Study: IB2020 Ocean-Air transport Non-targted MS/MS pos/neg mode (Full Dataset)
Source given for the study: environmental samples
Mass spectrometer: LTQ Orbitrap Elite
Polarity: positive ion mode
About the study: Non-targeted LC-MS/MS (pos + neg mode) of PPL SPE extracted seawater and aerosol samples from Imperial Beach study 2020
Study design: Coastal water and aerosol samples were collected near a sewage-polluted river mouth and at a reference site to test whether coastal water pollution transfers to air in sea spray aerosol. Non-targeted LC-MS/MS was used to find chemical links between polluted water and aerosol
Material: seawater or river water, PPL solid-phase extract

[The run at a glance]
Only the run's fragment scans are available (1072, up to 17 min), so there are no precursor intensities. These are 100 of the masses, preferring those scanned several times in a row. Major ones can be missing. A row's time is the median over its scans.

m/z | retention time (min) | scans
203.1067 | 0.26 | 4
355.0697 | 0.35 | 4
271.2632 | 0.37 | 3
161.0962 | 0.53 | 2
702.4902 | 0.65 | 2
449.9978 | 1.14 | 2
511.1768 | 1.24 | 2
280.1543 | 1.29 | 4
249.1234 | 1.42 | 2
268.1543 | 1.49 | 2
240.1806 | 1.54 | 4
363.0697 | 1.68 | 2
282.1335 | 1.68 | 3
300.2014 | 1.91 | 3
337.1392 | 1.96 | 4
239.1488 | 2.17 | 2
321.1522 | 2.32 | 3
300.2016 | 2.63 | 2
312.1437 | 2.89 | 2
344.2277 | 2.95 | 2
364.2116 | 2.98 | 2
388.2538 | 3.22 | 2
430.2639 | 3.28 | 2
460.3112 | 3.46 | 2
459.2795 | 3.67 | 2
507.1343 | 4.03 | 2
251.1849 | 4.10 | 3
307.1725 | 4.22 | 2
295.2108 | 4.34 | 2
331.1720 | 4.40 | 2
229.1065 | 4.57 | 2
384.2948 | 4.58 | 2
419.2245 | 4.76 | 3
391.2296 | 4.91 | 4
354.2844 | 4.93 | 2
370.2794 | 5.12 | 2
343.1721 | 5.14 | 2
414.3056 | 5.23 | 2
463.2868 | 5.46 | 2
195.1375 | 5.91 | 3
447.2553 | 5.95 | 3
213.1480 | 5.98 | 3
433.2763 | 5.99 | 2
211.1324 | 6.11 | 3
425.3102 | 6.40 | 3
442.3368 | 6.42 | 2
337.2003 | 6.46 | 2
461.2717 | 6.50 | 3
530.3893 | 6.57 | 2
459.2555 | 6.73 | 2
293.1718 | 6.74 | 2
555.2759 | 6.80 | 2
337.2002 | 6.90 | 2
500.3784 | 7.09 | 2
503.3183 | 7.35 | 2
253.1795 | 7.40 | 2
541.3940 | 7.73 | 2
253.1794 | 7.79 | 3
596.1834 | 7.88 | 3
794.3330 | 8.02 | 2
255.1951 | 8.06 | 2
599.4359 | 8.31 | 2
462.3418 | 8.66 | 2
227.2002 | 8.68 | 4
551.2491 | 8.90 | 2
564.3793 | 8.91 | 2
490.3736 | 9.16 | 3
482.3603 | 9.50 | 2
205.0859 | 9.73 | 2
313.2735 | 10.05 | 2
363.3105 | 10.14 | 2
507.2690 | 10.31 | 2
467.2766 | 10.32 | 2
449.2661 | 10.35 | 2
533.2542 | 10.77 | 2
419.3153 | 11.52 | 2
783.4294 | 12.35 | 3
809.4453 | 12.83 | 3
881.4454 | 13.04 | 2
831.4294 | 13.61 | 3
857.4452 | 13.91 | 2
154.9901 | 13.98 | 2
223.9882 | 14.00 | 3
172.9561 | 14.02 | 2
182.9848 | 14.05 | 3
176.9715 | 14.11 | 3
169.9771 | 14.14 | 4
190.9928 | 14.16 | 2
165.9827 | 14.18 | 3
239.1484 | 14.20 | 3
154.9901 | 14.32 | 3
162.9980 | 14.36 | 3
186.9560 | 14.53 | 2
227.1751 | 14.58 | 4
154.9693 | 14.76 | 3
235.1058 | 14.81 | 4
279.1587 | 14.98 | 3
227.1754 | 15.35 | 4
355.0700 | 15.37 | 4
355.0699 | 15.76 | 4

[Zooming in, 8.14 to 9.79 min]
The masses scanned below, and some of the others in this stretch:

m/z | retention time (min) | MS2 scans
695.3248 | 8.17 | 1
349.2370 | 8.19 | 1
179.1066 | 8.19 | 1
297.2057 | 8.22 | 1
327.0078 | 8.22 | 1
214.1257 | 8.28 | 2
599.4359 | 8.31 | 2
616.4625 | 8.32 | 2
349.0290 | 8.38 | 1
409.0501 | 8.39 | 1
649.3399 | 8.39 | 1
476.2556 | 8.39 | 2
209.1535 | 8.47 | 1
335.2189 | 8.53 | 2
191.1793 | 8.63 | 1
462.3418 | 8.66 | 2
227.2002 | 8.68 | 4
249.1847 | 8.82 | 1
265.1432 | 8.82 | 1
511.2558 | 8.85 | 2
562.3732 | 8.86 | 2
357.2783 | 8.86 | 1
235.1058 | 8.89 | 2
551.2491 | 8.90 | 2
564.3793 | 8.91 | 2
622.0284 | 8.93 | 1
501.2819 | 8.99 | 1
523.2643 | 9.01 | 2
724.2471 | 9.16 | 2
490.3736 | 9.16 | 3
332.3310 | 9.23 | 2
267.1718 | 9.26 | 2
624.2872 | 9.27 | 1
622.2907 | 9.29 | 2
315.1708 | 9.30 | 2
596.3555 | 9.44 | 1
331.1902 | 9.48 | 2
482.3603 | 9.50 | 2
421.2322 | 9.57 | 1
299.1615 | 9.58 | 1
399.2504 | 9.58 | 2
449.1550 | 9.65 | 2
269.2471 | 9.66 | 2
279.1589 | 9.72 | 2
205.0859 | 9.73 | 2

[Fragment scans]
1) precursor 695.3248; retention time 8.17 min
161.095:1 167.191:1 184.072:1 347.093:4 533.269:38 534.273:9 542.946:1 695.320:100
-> Best ion formula, uncertain: C33H52NaO14+.
Annotated peaks:
- 695.320: C33H52NaO14+ precursor
- 533.269: C27H42NaO9+
- 347.093: C12H20NaO10+

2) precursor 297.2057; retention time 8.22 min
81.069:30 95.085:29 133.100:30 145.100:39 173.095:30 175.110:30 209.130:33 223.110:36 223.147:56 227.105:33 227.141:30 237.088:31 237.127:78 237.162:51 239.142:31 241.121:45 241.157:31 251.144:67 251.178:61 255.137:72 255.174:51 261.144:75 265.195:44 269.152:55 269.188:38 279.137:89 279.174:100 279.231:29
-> Best ion formula, uncertain: C17H29O4+. This spectrum alone may not be enough to confirm it.

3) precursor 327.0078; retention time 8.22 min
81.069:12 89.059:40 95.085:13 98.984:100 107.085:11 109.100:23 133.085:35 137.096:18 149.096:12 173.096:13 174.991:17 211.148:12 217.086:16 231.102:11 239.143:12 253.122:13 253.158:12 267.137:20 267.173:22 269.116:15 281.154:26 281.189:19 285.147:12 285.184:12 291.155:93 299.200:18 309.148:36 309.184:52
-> Best ion formula, uncertain: C9H19Cl3O4P+.

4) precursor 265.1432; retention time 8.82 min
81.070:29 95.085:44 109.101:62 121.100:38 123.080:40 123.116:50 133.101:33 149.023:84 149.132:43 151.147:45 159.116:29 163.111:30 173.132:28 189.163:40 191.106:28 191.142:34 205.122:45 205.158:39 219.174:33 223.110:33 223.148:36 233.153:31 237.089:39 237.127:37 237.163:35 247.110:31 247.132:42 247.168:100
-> The ion is C15H21O4+.
Annotated peaks:
- 247.132: C15H19O3+ (H2O lost)
- 205.122: C13H17O2+ (C2H4O2 lost)
- 191.142: C13H19O+ (C2H2O3 lost)
- 191.106: C12H15O2+ (C3H6O2 lost)
- 173.132: C13H17+ (C2H4O4 lost)
- 163.111: C11H15O+
- 159.116: C12H15+
- 151.147: C11H19+
- 149.132: C11H17+
- 149.023: C8H5O3+
- 133.101: C10H13+
- 123.116: C9H15+
- 123.080: C8H11O+
- 121.100: C9H13+
- 109.101: C8H13+
- 95.085: C7H11+
- 81.070: C6H9+

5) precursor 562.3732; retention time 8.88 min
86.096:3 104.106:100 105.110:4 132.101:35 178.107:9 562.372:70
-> Tentatively LDGCC 22:6, CCC=CCC=CCC=CCC=CCC=CCC=CCCC(=O)OCC(O)COC(OCC[N+](C)(C)C)C(=O)[O-] or a related isomer (C32H51NO7, [M+H]+).
Annotated peaks:
- 562.372: C32H52NO7+ precursor
- 178.107: C7H16NO4+
- 132.101: C6H14NO2+
- 104.106: C5H14NO+

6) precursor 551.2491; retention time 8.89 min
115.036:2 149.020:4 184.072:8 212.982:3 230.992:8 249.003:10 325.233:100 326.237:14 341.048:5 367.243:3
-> A weak lead: SQMG 14:0, C23H44O11S, [M+Na]+.
Annotated peaks:
- 341.048: C9H18NaO10S+
- 325.233: C17H34NaO4+
- 249.003: C6H10NaO7S+

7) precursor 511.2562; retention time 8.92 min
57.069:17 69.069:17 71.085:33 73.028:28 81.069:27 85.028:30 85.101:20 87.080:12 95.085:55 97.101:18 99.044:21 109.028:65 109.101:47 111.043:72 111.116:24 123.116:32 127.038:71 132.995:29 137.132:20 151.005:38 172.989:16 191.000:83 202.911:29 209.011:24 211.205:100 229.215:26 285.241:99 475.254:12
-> A weak lead: SQMG 14:0, C23H44O11S, [M+H-H2O]+.
Annotated peaks:
- 285.241: C17H33O3+
- 229.215: C14H29O2+
- 211.205: C14H27O+
- 209.011: C6H9O6S+
- 191.000: C6H7O5S+
- 172.989: C6H5O4S+
- 151.005: C4H7O4S+
- 137.132: C10H17+
- 132.995: C4H5O3S+
- 127.038: C6H7O3+
- 123.116: C9H15+
- 111.116: C8H15+
- 111.043: C6H7O2+
- 109.101: C8H13+
- 109.028: C6H5O2+
- 99.044: C5H7O2+
- 97.101: C7H13+
- 95.085: C7H11+
- 87.080: C5H11O+
- 85.101: C6H13+
- 85.028: C4H5O2+
- 81.069: C6H9+
- 73.028: C3H5O2+
- 71.085: C5H11+
- 69.069: C5H9+
- 57.069: C4H9+

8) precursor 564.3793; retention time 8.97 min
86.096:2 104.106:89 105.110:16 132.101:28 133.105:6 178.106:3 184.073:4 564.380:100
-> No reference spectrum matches. Candidate ion formulas, none certain: C34H50N3O4+ 0.11. Fragments with one fitting formula: 132.101 C6H14NO2+, 104.106 C5H14NO+.

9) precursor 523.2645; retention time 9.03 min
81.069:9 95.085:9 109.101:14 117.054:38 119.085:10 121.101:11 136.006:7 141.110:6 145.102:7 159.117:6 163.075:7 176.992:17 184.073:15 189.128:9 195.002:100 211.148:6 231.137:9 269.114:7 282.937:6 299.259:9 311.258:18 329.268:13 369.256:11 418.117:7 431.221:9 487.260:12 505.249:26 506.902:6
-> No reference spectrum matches. No confident formula. Fragments with one fitting formula: 121.101 C9H13+, 119.085 C9H11+, 117.054 C5H9O3+, 95.085 C7H11+, 81.069 C6H9+.

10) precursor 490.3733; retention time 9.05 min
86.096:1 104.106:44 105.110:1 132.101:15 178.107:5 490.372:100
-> [M+H]+ of C26H51NO7; probably LDGCC 16:0, CCCCCCCCCCCCCCCC(=O)OCC(O)COC(OCC[N+](C)(C)C)C(=O)[O-] or a near isomer.
Annotated peaks:
- 490.372: C26H52NO7+ precursor
- 178.107: C7H16NO4+
- 132.101: C6H14NO2+
- 104.106: C5H14NO+

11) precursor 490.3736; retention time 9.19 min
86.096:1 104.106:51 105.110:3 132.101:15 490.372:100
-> [M+H]+ of C26H51NO7; probably LDGCC 16:0, CCCCCCCCCCCCCCCC(=O)OCC(O)COC(OCC[N+](C)(C)C)C(=O)[O-] or a near isomer.
Annotated peaks:
- 490.372: C26H52NO7+ precursor
- 132.101: C6H14NO2+
- 104.106: C5H14NO+

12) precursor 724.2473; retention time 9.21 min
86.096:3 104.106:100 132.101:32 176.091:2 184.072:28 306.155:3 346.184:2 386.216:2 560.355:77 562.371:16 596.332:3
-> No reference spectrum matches. No confident formula. Fragments with one fitting formula: 132.101 C6H14NO2+, 104.106 C5H14NO+.

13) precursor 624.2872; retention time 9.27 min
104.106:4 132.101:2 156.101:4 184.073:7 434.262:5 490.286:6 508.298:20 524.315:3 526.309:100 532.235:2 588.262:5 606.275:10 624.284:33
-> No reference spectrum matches. No confident formula. Neutral losses: H2O to 606.275, H3PO4 to 526.309.

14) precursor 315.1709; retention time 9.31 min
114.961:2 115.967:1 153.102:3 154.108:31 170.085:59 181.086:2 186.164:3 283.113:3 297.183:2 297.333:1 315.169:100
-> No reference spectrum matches. No confident formula. Fragments with one fitting formula: 154.108 C6H12N5+, 153.102 C8H13N2O+.

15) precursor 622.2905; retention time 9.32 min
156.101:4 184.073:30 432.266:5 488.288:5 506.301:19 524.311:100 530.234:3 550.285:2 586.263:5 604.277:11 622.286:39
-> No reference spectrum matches. No confident formula. Neutral losses: H2O to 604.277, H3PO4 to 524.311.

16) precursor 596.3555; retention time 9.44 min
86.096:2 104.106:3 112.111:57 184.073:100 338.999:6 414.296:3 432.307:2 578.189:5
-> Likely the lipid PC 20:1;O2 (C28H54NO10P, [M+H]+). This scan alone may not settle the call.
Annotated peaks:
- 184.073: C5H15NO4P+
- 112.111: C7H14N+

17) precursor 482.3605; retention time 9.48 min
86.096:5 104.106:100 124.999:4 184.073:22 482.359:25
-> Likely the lipid LPC O-16:0 (C24H52NO6P, [M+H]+).
Annotated peaks:
- 482.359: C24H53NO6P+ precursor
- 184.073: C5H15NO4P+
- 124.999: C2H6O4P+
- 104.106: C5H14NO+
- 86.096: C5H12N+

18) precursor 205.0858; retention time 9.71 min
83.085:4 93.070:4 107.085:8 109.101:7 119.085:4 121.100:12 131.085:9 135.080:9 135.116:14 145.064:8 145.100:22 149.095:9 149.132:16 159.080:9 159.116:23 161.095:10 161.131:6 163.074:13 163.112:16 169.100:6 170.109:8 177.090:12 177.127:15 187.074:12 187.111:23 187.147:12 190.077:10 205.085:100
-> The ion is C12H13O3+.

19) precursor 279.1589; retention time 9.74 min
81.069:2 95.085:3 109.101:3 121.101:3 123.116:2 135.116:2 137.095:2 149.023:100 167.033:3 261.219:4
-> Likely formula C16H22O4 ([M+H]+, ion C16H23O4+). Class: Benzene and substituted derivatives.
Annotated peaks:
- 149.023: C8H5O3+

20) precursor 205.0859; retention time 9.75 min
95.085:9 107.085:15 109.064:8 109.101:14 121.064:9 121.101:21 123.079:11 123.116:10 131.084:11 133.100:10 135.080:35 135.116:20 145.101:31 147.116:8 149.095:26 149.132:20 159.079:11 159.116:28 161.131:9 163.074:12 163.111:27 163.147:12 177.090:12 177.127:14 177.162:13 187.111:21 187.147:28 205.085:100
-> The ion is C12H13O3+.

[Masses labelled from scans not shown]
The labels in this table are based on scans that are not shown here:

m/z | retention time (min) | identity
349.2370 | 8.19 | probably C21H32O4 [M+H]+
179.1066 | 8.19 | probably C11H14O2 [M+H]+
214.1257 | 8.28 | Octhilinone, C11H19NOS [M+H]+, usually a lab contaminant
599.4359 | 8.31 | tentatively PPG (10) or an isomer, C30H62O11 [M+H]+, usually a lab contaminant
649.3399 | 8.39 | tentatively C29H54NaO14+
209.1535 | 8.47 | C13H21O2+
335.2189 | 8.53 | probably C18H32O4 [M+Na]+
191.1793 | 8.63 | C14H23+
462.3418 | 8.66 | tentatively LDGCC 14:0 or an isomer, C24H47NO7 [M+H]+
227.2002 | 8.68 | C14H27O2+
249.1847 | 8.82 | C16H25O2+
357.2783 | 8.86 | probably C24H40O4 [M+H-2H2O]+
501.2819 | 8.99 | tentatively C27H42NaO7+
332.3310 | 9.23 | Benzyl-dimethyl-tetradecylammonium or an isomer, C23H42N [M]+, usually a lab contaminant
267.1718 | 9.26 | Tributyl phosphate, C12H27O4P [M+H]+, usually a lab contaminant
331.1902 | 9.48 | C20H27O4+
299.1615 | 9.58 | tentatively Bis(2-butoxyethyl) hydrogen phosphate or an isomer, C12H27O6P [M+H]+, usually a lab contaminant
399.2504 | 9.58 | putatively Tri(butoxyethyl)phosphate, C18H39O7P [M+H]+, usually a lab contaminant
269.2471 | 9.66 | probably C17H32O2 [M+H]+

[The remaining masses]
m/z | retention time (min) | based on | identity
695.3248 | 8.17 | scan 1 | tentatively C33H52NaO14+
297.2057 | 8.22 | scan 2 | tentatively C17H29O4+
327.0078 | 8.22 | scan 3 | tentatively C9H19Cl3O4P+
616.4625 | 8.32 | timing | probably [M+NH4]+ of the molecule that gives 599.4359 (tentatively PPG (10) or an isomer), usually a lab contaminant
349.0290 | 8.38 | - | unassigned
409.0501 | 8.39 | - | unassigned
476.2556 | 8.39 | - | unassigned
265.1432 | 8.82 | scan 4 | C15H21O4+
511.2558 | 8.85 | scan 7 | tentatively SQMG 14:0, C23H44O11S [M+H-H2O]+
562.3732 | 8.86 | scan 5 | tentatively LDGCC 22:6 or an isomer, C32H51NO7 [M+H]+
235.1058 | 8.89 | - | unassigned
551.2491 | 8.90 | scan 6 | tentatively SQMG 14:0, C23H44O11S [M+Na]+
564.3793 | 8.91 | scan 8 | unassigned
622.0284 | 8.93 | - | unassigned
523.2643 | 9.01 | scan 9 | unassigned
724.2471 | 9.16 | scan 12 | unassigned
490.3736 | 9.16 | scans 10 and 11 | likely LDGCC 16:0 or an isomer, C26H51NO7 [M+H]+
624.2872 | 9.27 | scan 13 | unassigned
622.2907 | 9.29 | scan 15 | unassigned
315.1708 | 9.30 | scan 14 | unassigned
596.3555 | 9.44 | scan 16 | likely PC 20:1;O2, C28H54NO10P [M+H]+
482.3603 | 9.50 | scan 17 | likely LPC O-16:0, C24H52NO6P [M+H]+
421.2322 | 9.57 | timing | probably [M+Na]+ of the molecule that gives 399.2504 (putatively Tri(butoxyethyl)phosphate), usually a lab contaminant
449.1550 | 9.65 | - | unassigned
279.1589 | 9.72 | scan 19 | probably C16H22O4 [M+H]+
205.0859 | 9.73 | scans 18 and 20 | probably C12H13O3+

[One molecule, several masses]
- At 8.31 min, 2 masses probably come from one molecule, tentatively PPG (10) or an isomer (C30H62O11), usually a lab contaminant: 599.4359 [M+H]+ and 616.4625 [M+NH4]+.
- At 9.58 min, 2 masses probably come from one molecule, putatively Tri(butoxyethyl)phosphate (C18H39O7P), usually a lab contaminant: 399.2504 [M+H]+ and 421.2322 [M+Na]+.